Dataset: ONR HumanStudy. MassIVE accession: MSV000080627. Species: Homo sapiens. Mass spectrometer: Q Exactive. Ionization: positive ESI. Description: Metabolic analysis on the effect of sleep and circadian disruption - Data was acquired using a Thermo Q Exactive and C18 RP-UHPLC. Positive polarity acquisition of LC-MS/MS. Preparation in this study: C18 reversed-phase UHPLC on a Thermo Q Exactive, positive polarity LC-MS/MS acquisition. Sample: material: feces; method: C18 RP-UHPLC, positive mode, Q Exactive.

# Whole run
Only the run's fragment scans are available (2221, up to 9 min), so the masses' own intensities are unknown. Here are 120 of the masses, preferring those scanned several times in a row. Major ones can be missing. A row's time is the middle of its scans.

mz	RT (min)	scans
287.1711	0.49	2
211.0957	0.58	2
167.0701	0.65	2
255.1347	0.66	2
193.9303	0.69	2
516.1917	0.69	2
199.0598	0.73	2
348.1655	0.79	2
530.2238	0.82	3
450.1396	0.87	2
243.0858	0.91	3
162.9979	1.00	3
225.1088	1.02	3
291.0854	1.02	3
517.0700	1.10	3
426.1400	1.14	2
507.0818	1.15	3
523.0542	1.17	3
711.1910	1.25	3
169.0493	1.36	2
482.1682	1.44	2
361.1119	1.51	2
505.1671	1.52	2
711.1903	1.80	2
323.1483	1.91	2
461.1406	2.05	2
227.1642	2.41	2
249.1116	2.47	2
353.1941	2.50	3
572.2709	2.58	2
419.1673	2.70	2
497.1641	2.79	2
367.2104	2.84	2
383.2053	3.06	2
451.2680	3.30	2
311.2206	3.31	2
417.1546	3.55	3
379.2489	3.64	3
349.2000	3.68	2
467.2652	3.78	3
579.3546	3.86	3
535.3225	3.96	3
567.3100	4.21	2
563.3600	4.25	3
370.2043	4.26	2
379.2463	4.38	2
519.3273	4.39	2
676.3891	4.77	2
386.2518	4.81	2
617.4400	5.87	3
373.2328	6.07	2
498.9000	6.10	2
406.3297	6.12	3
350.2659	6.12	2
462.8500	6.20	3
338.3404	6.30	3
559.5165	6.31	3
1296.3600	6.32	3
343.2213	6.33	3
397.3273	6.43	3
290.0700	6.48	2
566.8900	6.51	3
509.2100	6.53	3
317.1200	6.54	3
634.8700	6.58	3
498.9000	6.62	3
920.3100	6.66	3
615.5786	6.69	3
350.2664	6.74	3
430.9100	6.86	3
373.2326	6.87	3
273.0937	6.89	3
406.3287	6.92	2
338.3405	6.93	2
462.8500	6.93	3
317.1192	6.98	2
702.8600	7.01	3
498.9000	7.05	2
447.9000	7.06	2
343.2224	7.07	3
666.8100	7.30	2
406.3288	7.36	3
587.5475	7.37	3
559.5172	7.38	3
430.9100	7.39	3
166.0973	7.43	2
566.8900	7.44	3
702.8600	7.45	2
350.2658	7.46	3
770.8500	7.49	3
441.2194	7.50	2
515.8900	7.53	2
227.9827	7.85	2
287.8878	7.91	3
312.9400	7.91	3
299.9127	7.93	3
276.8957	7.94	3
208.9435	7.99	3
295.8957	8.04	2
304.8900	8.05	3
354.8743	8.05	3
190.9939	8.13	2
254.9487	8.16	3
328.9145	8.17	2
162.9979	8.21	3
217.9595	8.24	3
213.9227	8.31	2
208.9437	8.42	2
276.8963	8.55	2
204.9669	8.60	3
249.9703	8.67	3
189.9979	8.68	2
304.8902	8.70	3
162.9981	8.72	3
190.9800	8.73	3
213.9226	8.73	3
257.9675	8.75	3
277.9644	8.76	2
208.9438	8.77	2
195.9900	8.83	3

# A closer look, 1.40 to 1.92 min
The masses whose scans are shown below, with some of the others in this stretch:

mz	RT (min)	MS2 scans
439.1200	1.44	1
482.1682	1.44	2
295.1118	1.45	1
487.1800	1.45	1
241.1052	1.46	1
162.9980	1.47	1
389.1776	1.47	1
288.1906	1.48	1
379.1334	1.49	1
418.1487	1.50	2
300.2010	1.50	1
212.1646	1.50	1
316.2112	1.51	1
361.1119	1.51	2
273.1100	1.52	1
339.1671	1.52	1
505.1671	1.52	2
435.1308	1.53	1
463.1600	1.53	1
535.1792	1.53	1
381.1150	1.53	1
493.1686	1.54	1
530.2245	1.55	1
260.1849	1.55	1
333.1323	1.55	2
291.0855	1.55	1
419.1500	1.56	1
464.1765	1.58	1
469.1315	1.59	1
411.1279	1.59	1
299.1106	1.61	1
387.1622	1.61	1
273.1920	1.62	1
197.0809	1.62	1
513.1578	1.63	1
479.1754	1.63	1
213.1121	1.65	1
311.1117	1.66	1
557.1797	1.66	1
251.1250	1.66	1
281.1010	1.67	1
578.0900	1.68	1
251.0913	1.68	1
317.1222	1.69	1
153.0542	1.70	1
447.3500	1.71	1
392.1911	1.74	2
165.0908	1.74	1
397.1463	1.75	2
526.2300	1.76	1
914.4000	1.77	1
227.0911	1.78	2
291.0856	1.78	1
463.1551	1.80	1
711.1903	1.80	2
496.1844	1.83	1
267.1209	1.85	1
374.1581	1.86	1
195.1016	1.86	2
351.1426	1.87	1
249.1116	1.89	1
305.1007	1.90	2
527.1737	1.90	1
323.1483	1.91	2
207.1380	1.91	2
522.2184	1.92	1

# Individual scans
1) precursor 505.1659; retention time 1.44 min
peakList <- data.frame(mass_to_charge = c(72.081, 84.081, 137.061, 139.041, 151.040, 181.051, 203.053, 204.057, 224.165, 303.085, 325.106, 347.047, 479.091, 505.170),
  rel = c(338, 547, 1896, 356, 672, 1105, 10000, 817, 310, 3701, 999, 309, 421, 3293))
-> Likely Hovetrichoside A, COc1cc(C(CO)C(OC2OC(CO)C(O)C(O)C2O)c2ccc(O)c(OC)c2)ccc1O or a close isomer (C23H30O11, [M+Na]+). Estimated probability 0.88.
Fragment ions: 151.040: C8H7O3+; 203.053: C6H12NaO6+; 325.106: C17H18NaO5+ loss of C6H12O6; 505.170: precursor
Ranked candidates for C23H30O11 [M+Na]+: Hovetrichoside A, COc1cc(C(CO)C(OC2OC(CO)C(O)C(O)C2O)c2ccc(O)c(OC)c2)ccc1O, p=0.35; not listed, p=0.65

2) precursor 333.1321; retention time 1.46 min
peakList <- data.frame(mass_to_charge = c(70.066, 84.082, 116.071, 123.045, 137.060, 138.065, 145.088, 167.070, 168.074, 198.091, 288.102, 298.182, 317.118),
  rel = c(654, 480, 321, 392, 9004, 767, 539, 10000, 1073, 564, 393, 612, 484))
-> The ion is C18H21O6+. Estimated probability 1.00.
Fragment ions: 137.060: C8H9O2+ loss of C10H12O4; 167.070: C9H11O3+ loss of C9H10O3

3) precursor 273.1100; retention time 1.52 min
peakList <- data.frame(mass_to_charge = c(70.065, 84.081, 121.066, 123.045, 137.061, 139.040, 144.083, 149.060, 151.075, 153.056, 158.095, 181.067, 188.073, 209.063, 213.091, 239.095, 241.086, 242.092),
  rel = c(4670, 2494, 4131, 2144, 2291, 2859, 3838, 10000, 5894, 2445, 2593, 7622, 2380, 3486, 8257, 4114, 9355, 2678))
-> Precursor loses CH4O to 241.086. Fragments with one fitting formula: 84.081 C5H10N+, 70.065 C4H8N+. Formula: undetermined. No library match.

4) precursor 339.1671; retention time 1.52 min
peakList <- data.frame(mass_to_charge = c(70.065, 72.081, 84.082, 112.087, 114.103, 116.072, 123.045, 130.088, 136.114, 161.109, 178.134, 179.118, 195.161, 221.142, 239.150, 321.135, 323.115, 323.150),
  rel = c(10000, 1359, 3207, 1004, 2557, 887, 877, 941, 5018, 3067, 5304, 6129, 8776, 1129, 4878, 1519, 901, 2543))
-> Fragments with one fitting formula: 116.072 C5H10NO2+, 84.082 C5H10N+, 72.081 C4H10N+, 70.065 C4H8N+. Formula: undetermined. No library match.

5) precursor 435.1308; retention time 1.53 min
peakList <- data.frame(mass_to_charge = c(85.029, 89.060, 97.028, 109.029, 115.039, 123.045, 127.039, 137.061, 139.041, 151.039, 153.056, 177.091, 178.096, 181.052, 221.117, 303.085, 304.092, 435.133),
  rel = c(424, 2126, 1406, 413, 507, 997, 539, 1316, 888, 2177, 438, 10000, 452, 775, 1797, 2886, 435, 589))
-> Ion C21H23O10+, likely [M+H]+ of C21H22O10; structure open. Estimated probability 0.78.
Fragment ions: 85.029: C4H5O2+; 89.060: C4H9O2+; 97.028: C5H5O2+; 109.029: C6H5O2+; 115.039: C5H7O3+; 123.045: C7H7O2+; 127.039: C6H7O3+; 151.039: C8H7O3+; 177.091: C11H13O2+; 221.117: C13H17O3+; 303.085: C16H15O6+ loss of C5H8O4; 435.133: precursor

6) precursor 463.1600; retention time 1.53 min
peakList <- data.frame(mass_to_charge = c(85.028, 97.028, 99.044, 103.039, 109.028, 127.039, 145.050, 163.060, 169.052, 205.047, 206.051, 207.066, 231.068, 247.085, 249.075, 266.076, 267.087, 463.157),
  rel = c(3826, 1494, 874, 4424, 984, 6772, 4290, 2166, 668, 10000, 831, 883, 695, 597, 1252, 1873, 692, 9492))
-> Ion C21H28NaO10+, likely [M+Na]+ of C21H28O10; structure open. This scan alone may not settle the call. Estimated probability 0.80.
Fragment ions: 85.028: C4H5O2+; 97.028: C5H5O2+; 99.044: C5H7O2+; 103.039: C4H7O3+; 109.028: C6H5O2+; 127.039: C6H7O3+; 145.050: C6H9O4+; 163.060: C6H11O5+; 205.047: C9H10NaO4+; 207.066: C11H11O4+; 267.087: C13H15O6+ loss of C8H13NaO4; 463.157: precursor
Ranked candidates for C21H28O10 [M+Na]+: COc1cc(C(O)C(CO)Oc2c(OC)cc(C(O)C(O)CO)cc2OC)ccc1O, p=0.15; not listed, p=0.85

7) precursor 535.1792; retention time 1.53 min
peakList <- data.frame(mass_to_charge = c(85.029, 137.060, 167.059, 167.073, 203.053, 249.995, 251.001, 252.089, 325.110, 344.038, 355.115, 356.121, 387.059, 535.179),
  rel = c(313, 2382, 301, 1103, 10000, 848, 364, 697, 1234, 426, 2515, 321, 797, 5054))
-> Ion C24H32NaO12+, likely [M+Na]+ of C24H32O12; structure open. Estimated probability 0.96.
Fragment ions: 137.060: C8H9O2+; 203.053: C6H12NaO6+; 325.110: C10H22NaO10+; 355.115: C18H20NaO6+ loss of C6H12O6; 387.059: C15H15O12+ loss of C9H17Na; 535.179: precursor
Ranked candidates for C24H32O12 [M+Na]+: COc1cc(C(OC2OC(CO)C(O)C(O)C2O)C(CO)c2cc(OC)c(O)c(OC)c2)ccc1O (in silico), p=0.14; not listed, p=0.86

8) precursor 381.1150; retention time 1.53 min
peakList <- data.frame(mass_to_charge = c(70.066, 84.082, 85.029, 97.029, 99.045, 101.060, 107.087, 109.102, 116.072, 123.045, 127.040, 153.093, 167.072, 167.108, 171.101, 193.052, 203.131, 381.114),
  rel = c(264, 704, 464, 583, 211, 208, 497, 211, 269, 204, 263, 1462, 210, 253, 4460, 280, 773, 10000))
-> Fragments with one fitting formula: 116.072 C5H10NO2+, 107.087 C8H11+, 97.029 C5H5O2+, 85.029 C4H5O2+, 84.082 C5H10N+, 70.066 C4H8N+. Formula: undetermined. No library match.

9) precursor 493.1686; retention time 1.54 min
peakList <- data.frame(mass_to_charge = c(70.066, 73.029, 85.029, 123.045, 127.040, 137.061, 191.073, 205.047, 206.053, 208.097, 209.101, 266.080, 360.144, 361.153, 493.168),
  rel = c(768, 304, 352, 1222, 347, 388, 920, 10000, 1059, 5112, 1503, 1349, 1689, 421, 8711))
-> Ion C22H30NaO11+, likely [M+Na]+ of C22H30O11; structure open. This scan alone may not settle the call. Estimated probability 0.91.
Fragment ions: 123.045: C7H7O2+; 205.047: C9H10NaO4+; 493.168: precursor
Ranked candidates for C22H30O11 [M+Na]+: COc1cc(C(O)C(CO)Oc2c(OC)cc(C(O)C(O)CO)cc2OC)cc(OC)c1O (in silico), p=0.16; not listed, p=0.84

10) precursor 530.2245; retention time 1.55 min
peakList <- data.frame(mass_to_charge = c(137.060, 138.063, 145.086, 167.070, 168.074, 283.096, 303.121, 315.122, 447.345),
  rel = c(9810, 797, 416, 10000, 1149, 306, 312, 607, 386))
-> Comes out with scan 7, and together they fit one molecule, C24H32O12, as [M+Na]+ there and [M+NH4]+ here. The ion is then C24H36NO12+.
Fragment ions: 137.060: C8H9O2+; 145.086: C7H13O3+; 167.070: C9H11O3+

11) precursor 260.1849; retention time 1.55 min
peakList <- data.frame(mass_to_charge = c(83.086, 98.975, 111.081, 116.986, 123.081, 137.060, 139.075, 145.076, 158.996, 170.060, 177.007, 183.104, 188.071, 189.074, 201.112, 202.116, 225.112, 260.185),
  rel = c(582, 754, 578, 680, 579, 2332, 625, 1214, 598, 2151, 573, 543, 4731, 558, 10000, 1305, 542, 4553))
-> Best ion formula, uncertain: C13H26NO4+. This spectrum alone may not be enough to confirm it. Estimated probability 0.55.
Fragment ions: 83.086: C6H11+ loss of C7H15NO4; 111.081: C7H11O+ loss of C6H15NO3; 123.081: C8H11O+; 137.060: C8H9O2+; 139.075: C8H11O2+; 201.112: C10H17O4+ loss of C3H9N; 260.185: precursor

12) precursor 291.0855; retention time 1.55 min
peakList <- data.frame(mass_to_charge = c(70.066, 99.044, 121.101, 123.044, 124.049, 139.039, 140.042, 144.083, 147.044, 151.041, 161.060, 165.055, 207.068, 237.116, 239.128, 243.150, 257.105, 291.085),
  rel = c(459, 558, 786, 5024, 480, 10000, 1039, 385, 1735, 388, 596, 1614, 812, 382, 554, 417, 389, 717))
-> Level 3: C15H14O6 | [M+H]+ | epicatechin or isomer | Oc1cc(O)c2c(c1)OC(c1ccc(O)c(O)c1)C(O)C2 Ambiguous: 3`,4,4`,5,7-Pentahydroxyflavan (Oc1cc(O)c2c(c1)OC(c1ccc(O)c(O)c1)CC2O) fits too. (Phenylpropanoids and polyketides > Flavonoids).
Fragment ions: 123.044: C7H7O2+ loss of C8H8O4; 139.039: C7H7O3+ loss of C8H8O3; 147.044: C9H7O2+ loss of C6H8O4; 161.060: C10H9O2+ loss of C5H6O4; 165.055: C9H9O3+ loss of C6H6O3; 291.085: precursor

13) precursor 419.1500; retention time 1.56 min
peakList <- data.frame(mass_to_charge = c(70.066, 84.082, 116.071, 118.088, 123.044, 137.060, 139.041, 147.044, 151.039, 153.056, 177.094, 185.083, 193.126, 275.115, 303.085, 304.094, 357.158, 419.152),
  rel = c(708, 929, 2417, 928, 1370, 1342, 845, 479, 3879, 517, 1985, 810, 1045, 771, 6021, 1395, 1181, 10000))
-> Fragments with one fitting formula: 118.088 C5H12NO2+, 116.071 C5H10NO2+, 84.082 C5H10N+, 70.066 C4H8N+. Formula: undetermined. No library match.

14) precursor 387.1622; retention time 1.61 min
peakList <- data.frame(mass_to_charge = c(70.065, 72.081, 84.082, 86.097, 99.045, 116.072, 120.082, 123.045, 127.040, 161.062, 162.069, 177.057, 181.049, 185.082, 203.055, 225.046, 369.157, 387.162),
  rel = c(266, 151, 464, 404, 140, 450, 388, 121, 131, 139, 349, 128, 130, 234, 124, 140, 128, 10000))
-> Fragments with one fitting formula: 120.082 C8H10N+, 116.072 C5H10NO2+, 86.097 C5H12N+, 84.082 C5H10N+, 72.081 C4H10N+, 70.065 C4H8N+. Formula: undetermined. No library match.

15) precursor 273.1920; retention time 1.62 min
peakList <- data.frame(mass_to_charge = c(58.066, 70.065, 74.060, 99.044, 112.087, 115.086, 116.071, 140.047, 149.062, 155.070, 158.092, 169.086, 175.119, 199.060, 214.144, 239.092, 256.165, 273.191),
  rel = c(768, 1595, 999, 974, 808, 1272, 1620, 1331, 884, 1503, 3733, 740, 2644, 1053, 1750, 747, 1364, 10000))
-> Ion C12H25N4O3+, likely [M+H]+ of C12H24N4O3; structure open. Estimated probability 0.96. Class: Carboxylic acids and derivatives.
Fragment ions: 58.066: C3H8N+; 70.065: C4H8N+; 74.060: C3H8NO+ loss of C9H17N3O2; 99.044: C5H7O2+ loss of C7H18N4O; 112.087: C5H10N3+ loss of C7H15NO3; 115.086: C5H11N2O+ loss of C7H14N2O2; 116.071: C5H10NO2+ loss of C7H15N3O; 155.070: C8H11O3+ loss of C4H14N4; 158.092: C6H12N3O2+ loss of C6H13NO; 169.086: C9H13O3+ loss of C3H12N4; 175.119: C6H15N4O2+ loss of C6H10O; 214.144: C11H20NO3+ loss of CH5N3; 256.165: C12H22N3O3+ loss of NH3; 273.191: precursor

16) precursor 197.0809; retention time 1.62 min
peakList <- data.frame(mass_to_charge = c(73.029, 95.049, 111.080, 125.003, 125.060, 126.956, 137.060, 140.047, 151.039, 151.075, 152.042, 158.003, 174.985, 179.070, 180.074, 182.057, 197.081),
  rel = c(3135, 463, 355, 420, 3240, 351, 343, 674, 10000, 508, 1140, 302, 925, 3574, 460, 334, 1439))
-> The ion is C10H13O4+. Estimated probability 1.00. Class: Organooxygen compounds.
Fragment ions: 73.029: C3H5O2+ loss of C7H8O2; 95.049: C6H7O+ loss of C4H6O3; 125.060: C7H9O2+ loss of C3H4O2; 151.039: C8H7O3+ loss of C2H6O; 151.075: C9H11O2+ loss of CH2O2; 179.070: C10H11O3+ loss of H2O; 197.081: precursor

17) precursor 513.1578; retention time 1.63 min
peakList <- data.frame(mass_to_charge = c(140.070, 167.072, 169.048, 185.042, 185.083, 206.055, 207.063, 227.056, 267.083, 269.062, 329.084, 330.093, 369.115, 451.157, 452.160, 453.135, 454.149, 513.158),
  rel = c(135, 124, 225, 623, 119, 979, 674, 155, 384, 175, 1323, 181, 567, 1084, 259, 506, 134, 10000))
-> Ion C21H30NaO13+, likely [M+Na]+ of C21H30O13; structure open. Estimated probability 0.98. Class: Saccharolipids.
Fragment ions: 169.048: C6H10NaO4+; 185.042: C6H10NaO5+; 207.063: C9H12NaO4+; 227.056: C10H11O6+; 267.083: C11H16NaO6+; 269.062: C10H14NaO7+; 451.157: C20H28NaO10+ loss of CH2O3; 453.135: C19H26NaO11+ loss of C2H4O2; 513.158: precursor
Ranked candidates for C21H30O13 [M+Na]+: COc1cc(CO)cc(OC)c1OC1OC(COC(=O)CC(C)(O)CC(=O)O)C(O)C(O)C1O (in silico), p=0.15; COc1cc(OC2OC(COC(=O)CC(C)(O)CC(=O)O)C(O)C(O)C2O)cc(OC)c1OC (in silico), p=0.06; not listed, p=0.79

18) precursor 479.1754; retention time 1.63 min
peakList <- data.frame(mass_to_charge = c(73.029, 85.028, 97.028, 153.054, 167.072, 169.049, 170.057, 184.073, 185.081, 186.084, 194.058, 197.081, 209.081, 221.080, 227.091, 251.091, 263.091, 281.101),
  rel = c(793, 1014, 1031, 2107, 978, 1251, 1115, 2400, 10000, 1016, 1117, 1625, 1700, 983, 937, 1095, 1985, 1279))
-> Likely Kelampayoside A, COc1cc(OC2OC(COC3OCC(O)(CO)C3O)C(O)C(O)C2O)cc(OC)c1OC or a close isomer (C20H30O13, [M+H]+). Estimated probability 0.81.
Fragment ions: 73.029: C3H5O2+; 85.028: C4H5O2+; 97.028: C5H5O2+; 153.054: C8H9O3+; 169.049: C8H9O4+; 185.081: C9H13O4+; 197.081: C10H13O4+; 209.081: C11H13O4+; 221.080: C12H13O4+; 227.091: C11H15O5+; 251.091: C13H15O5+; 263.091: C14H15O5+; 281.101: C14H17O6+ loss of C6H14O7
Ranked candidates for C20H30O13 [M+H]+: Kelampayoside A, COc1cc(OC2OC(COC3OCC(O)(CO)C3O)C(O)C(O)C2O)cc(OC)c1OC, p=0.19; not listed, p=0.81

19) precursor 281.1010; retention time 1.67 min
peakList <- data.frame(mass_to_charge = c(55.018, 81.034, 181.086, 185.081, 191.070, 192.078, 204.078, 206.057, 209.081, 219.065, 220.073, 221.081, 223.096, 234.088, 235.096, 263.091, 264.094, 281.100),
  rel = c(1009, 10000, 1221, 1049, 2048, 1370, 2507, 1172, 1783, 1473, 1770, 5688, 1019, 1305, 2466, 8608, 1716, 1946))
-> The ion is C14H17O6+. Estimated probability 0.99.
Fragment ions: 55.018: C3H3O+; 81.034: C5H5O+; 181.086: C10H13O3+ loss of C4H4O3; 185.081: C9H13O4+ loss of C5H4O2; 191.070: C11H11O3+ loss of C3H6O3; 209.081: C11H13O4+ loss of C3H4O2; 219.065: C12H11O4+ loss of C2H6O2; 221.081: C12H13O4+ loss of C2H4O2; 223.096: C12H15O4+ loss of C2H2O2; 235.096: C13H15O4+ loss of CH2O2; 263.091: C14H15O5+ loss of H2O; 281.100: precursor

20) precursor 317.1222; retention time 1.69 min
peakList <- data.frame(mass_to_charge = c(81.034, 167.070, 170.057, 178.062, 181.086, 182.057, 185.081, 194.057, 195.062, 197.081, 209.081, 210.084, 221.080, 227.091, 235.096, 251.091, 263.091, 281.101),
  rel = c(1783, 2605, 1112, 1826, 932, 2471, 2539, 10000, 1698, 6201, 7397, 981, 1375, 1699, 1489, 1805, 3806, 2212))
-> Ion C14H21O8+, likely [M+H]+ of C14H20O8; structure open. Estimated probability 0.97.
Fragment ions: 81.034: C5H5O+; 167.070: C9H11O3+ loss of C5H10O5; 181.086: C10H13O3+ loss of C4H8O5; 185.081: C9H13O4+ loss of C5H8O4; 197.081: C10H13O4+ loss of C4H8O4; 209.081: C11H13O4+ loss of C3H8O4; 221.080: C12H13O4+; 227.091: C11H15O5+ loss of C3H6O3; 235.096: C13H15O4+; 251.091: C13H15O5+; 263.091: C14H15O5+ loss of 3 H2O; 281.101: C14H17O6+ loss of 2 H2O

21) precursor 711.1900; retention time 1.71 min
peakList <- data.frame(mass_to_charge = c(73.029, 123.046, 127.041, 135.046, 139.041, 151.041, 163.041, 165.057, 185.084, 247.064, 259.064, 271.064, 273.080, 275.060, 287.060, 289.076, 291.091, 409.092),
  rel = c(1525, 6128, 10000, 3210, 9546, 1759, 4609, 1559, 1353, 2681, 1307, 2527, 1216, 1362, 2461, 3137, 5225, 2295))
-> Ion C35H35O16+, likely [M+H]+ of C35H34O16; structure open. Some main peaks are unassigned, so the spectrum may be mixed.

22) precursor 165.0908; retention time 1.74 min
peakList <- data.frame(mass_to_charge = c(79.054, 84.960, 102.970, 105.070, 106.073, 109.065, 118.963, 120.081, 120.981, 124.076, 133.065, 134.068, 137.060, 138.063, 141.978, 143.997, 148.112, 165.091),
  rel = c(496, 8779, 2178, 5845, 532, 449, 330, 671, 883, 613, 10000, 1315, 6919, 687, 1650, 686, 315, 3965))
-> The ion is C10H13O2+. Estimated probability 1.00.
Fragment ions: 79.054: C6H7+ loss of C4H6O2; 105.070: C8H9+ loss of C2H4O2; 109.065: C7H9O+ loss of C3H4O; 133.065: C9H9O+ loss of CH4O; 137.060: C8H9O2+ loss of C2H4; 165.091: precursor

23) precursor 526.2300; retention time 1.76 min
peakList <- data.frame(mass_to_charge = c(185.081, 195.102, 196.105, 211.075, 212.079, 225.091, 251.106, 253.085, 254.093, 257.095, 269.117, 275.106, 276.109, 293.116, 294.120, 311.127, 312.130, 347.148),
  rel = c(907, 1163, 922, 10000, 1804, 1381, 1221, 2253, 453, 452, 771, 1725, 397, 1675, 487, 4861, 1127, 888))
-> Ion C25H36NO11+, likely [M+NH4]+ of C25H32O11; structure open. Estimated probability 0.93.
Fragment ions: 185.081: C9H13O4+; 195.102: C11H15O3+; 211.075: C14H11O2+; 225.091: C15H13O2+; 251.106: C17H15O2+; 253.085: C16H13O3+; 257.095: C19H13O+; 269.117: C17H17O3+; 275.106: C19H15O2+; 347.148: C19H23O6+ loss of C6H13NO5

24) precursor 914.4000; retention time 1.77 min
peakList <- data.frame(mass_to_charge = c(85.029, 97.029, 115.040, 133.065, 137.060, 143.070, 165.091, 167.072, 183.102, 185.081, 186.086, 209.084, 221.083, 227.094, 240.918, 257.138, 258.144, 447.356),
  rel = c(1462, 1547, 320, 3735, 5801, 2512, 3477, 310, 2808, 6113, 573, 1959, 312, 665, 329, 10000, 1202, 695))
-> Fragments with one fitting formula: 97.029 C5H5O2+, 85.029 C4H5O2+. Formula: undetermined. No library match.

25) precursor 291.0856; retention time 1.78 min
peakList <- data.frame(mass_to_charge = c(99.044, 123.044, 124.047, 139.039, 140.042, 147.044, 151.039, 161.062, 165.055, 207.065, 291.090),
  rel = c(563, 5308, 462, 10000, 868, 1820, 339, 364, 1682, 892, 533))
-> epicatechin, C15H14O6, [M+H]+, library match (level 2). SMILES Oc1cc(O)c2c(c1)OC(c1ccc(O)c(O)c1)C(O)C2 The spectrum does not separate it from 3`,4,4`,5,7-Pentahydroxyflavan (Oc1cc(O)c2c(c1)OC(c1ccc(O)c(O)c1)CC2O).
Fragment ions: 123.044: C7H7O2+ loss of C8H8O4; 139.039: C7H7O3+ loss of C8H8O3; 147.044: C9H7O2+ loss of C6H8O4; 151.039: C8H7O3+ loss of C7H8O3; 165.055: C9H9O3+ loss of C6H6O3; 207.065: C11H11O4+ loss of C4H4O2; 291.090: precursor

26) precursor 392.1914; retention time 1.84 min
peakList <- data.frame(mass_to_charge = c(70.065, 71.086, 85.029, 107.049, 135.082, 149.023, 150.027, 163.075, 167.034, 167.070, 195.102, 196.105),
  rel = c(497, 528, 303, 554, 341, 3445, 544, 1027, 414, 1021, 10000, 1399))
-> Ion C17H30NO9+, likely [M+NH4]+ of C17H26O9; structure open. Estimated probability 0.99.
Fragment ions: 71.086: C5H11+; 107.049: C7H7O+; 149.023: C8H5O3+; 163.075: C10H11O2+; 167.034: C8H7O4+; 167.070: C9H11O3+; 195.102: C11H15O3+ loss of C6H15NO6
Ranked candidates for C17H26O9 [M+NH4]+: CCC(O)c1cc(OC)c(OC2OC(CO)C(O)C(O)C2O)c(OC)c1, p=0.26; not listed, p=0.74

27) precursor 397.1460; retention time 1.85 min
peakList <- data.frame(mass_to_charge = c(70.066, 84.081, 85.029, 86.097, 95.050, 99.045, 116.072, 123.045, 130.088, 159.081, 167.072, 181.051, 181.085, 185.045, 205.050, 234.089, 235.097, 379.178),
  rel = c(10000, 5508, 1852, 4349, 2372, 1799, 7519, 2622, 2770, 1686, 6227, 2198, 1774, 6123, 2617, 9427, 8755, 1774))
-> Elutes with scan 26, and together they fit one molecule, C17H26O9, as [M+NH4]+ there and [M+Na]+ here. From this scan alone: Fragments with one fitting formula: 123.045 C7H7O2+, 116.072 C5H10NO2+, 99.045 C5H7O2+, 95.050 C6H7O+, 86.097 C5H12N+, 85.029 C4H5O2+, 84.081 C5H10N+, 70.066 C4H8N+. Formula: undetermined. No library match.

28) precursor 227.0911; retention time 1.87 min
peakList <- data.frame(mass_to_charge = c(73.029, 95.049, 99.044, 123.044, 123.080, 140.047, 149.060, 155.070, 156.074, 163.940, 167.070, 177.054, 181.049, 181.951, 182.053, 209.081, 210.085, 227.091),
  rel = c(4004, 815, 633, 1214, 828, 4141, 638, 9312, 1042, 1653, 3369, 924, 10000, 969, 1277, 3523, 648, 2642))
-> The ion is C11H15O5+. Estimated probability 1.00. Class: Organooxygen compounds.
Fragment ions: 73.029: C3H5O2+ loss of C8H10O3; 95.049: C6H7O+ loss of C5H8O4; 99.044: C5H7O2+ loss of C6H8O3; 123.044: C7H7O2+ loss of C4H8O3; 123.080: C8H11O+ loss of C3H4O4; 149.060: C9H9O2+ loss of C2H6O3; 155.070: C8H11O3+ loss of C3H4O2; 167.070: C9H11O3+ loss of C2H4O2; 177.054: C10H9O3+; 181.049: C9H9O4+ loss of C2H6O; 209.081: C11H13O4+ loss of H2O; 227.091: precursor

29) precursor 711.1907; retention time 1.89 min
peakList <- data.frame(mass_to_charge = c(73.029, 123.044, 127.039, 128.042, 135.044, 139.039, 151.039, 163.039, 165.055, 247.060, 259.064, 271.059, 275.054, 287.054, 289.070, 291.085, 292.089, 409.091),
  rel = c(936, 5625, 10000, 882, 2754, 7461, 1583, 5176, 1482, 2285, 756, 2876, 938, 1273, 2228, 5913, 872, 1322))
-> Ion C35H35O16+, likely [M+H]+ of C35H34O16; structure open. Estimated probability 0.97.
Fragment ions: 73.029: C3H5O2+; 123.044: C7H7O2+; 127.039: C6H7O3+; 135.044: C8H7O2+; 139.039: C7H7O3+; 151.039: C8H7O3+; 163.039: C9H7O3+; 165.055: C9H9O3+; 247.060: C13H11O5+; 259.064: C7H15O10+; 271.059: C15H11O5+; 275.054: C14H11O6+; 287.054: C15H11O6+; 289.070: C15H13O6+; 291.085: C15H15O6+; 409.091: C22H17O8+
Ranked candidates for C35H34O16 [M+H]+: Oc1cc(O)c2c(c1)OC(c1ccc(O)c(O)c1)C(OC1OCC(O)C(O)C1O)C2c1c(O)cc(O)c2c1OC(c1ccc(O)c(O)c1)C(O)C2 (in silico), p=0.16; Oc1cc(O)c2c(c1)OC(c1ccc(O)c(O)c1)C(O)C2c1c(OC2OCC(O)C(O)C2O)cc(O)c2c1OC(c1ccc(O)c(O)c1)C(O)C2, p=0.06; not listed, p=0.78

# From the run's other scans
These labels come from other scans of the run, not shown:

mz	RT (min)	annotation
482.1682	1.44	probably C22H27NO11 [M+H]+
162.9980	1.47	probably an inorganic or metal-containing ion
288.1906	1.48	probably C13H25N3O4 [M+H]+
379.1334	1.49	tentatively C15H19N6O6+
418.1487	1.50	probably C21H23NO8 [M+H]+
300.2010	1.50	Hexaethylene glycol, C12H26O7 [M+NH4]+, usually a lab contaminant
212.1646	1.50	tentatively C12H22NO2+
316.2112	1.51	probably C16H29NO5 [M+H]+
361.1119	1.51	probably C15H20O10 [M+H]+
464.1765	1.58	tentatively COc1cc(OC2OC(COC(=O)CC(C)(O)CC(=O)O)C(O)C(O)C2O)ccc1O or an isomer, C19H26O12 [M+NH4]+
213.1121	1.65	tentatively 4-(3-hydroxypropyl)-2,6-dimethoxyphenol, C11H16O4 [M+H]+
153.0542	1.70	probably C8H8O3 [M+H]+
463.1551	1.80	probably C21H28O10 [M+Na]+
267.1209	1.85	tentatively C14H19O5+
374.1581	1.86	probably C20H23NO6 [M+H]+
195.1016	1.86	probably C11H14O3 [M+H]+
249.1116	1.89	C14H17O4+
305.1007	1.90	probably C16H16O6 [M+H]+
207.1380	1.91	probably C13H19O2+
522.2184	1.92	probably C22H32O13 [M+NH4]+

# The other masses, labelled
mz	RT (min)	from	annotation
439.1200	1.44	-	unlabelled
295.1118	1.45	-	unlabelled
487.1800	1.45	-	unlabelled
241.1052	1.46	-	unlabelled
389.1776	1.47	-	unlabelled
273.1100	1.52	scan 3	unlabelled
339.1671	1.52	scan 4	unlabelled
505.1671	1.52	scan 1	likely Hovetrichoside A or an isomer, C23H30O11 [M+Na]+
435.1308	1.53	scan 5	probably C21H22O10 [M+H]+
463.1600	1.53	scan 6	probably C21H28O10 [M+Na]+
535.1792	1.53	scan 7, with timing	probably [M+Na]+ of the molecule that gives 530.2245 (C24H32O12)
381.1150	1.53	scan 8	unlabelled
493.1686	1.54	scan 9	probably C22H30O11 [M+Na]+
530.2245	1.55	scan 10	probably C24H32O12 [M+NH4]+
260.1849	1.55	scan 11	tentatively C13H26NO4+
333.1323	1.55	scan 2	C18H21O6+
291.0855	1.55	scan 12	tentatively epicatechin or an isomer, C15H14O6 [M+H]+
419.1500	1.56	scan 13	unlabelled
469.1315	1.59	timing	probably [M+Na]+ of the molecule that gives 464.1765 (C19H26O12)
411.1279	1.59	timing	probably [M+H-2H2O]+ of the molecule that gives 464.1765 (C19H26O12)
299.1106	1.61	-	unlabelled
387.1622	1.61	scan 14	unlabelled
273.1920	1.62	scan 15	probably C12H24N4O3 [M+H]+
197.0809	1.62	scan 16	C10H13O4+
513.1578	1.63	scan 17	probably C21H30O13 [M+Na]+
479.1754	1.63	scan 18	likely Kelampayoside A or an isomer, C20H30O13 [M+H]+
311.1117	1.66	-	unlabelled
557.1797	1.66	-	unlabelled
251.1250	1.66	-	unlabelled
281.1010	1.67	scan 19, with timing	probably [M+H-2H2O]+ of the molecule that gives 317.1222 (C14H20O8)
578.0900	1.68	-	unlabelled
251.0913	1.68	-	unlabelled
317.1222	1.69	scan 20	probably C14H20O8 [M+H]+
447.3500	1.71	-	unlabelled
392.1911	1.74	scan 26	probably C17H26O9 [M+NH4]+
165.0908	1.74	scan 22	C10H13O2+
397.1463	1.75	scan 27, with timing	probably [M+Na]+ of the molecule that gives 392.1911 (C17H26O9)
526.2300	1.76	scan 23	probably C25H32O11 [M+NH4]+
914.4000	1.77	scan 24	unlabelled
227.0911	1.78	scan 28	C11H15O5+
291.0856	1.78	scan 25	putatively epicatechin or an isomer, C15H14O6 [M+H]+
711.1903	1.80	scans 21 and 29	probably C35H34O16 [M+H]+ (the spectrum may be mixed)
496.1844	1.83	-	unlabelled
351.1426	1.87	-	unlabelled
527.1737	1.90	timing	probably [M+Na]+ of the molecule that gives 522.2184 (C22H32O13)
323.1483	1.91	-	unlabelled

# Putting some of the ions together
- At 1.55 min, 2 masses probably come from one molecule, C24H32O12: 530.2245 [M+NH4]+ and 535.1792 [M+Na]+.
- At 1.58 min, 3 masses probably come from one molecule, tentatively COc1cc(OC2OC(COC(=O)CC(C)(O)CC(=O)O)C(O)C(O)C2O)ccc1O or an isomer (C19H26O12): 464.1765 [M+NH4]+, 469.1315 [M+Na]+ and 411.1279 [M+H-2H2O]+.
- At 1.69 min, 2 masses probably come from one molecule, C14H20O8: 317.1222 [M+H]+ and 281.1010 [M+H-2H2O]+.
- At 1.74 min, 2 masses probably come from one molecule, C17H26O9: 392.1911 [M+NH4]+ and 397.1463 [M+Na]+.
- At 1.92 min, 2 masses probably come from one molecule, C22H32O13: 522.2184 [M+NH4]+ and 527.1737 [M+Na]+.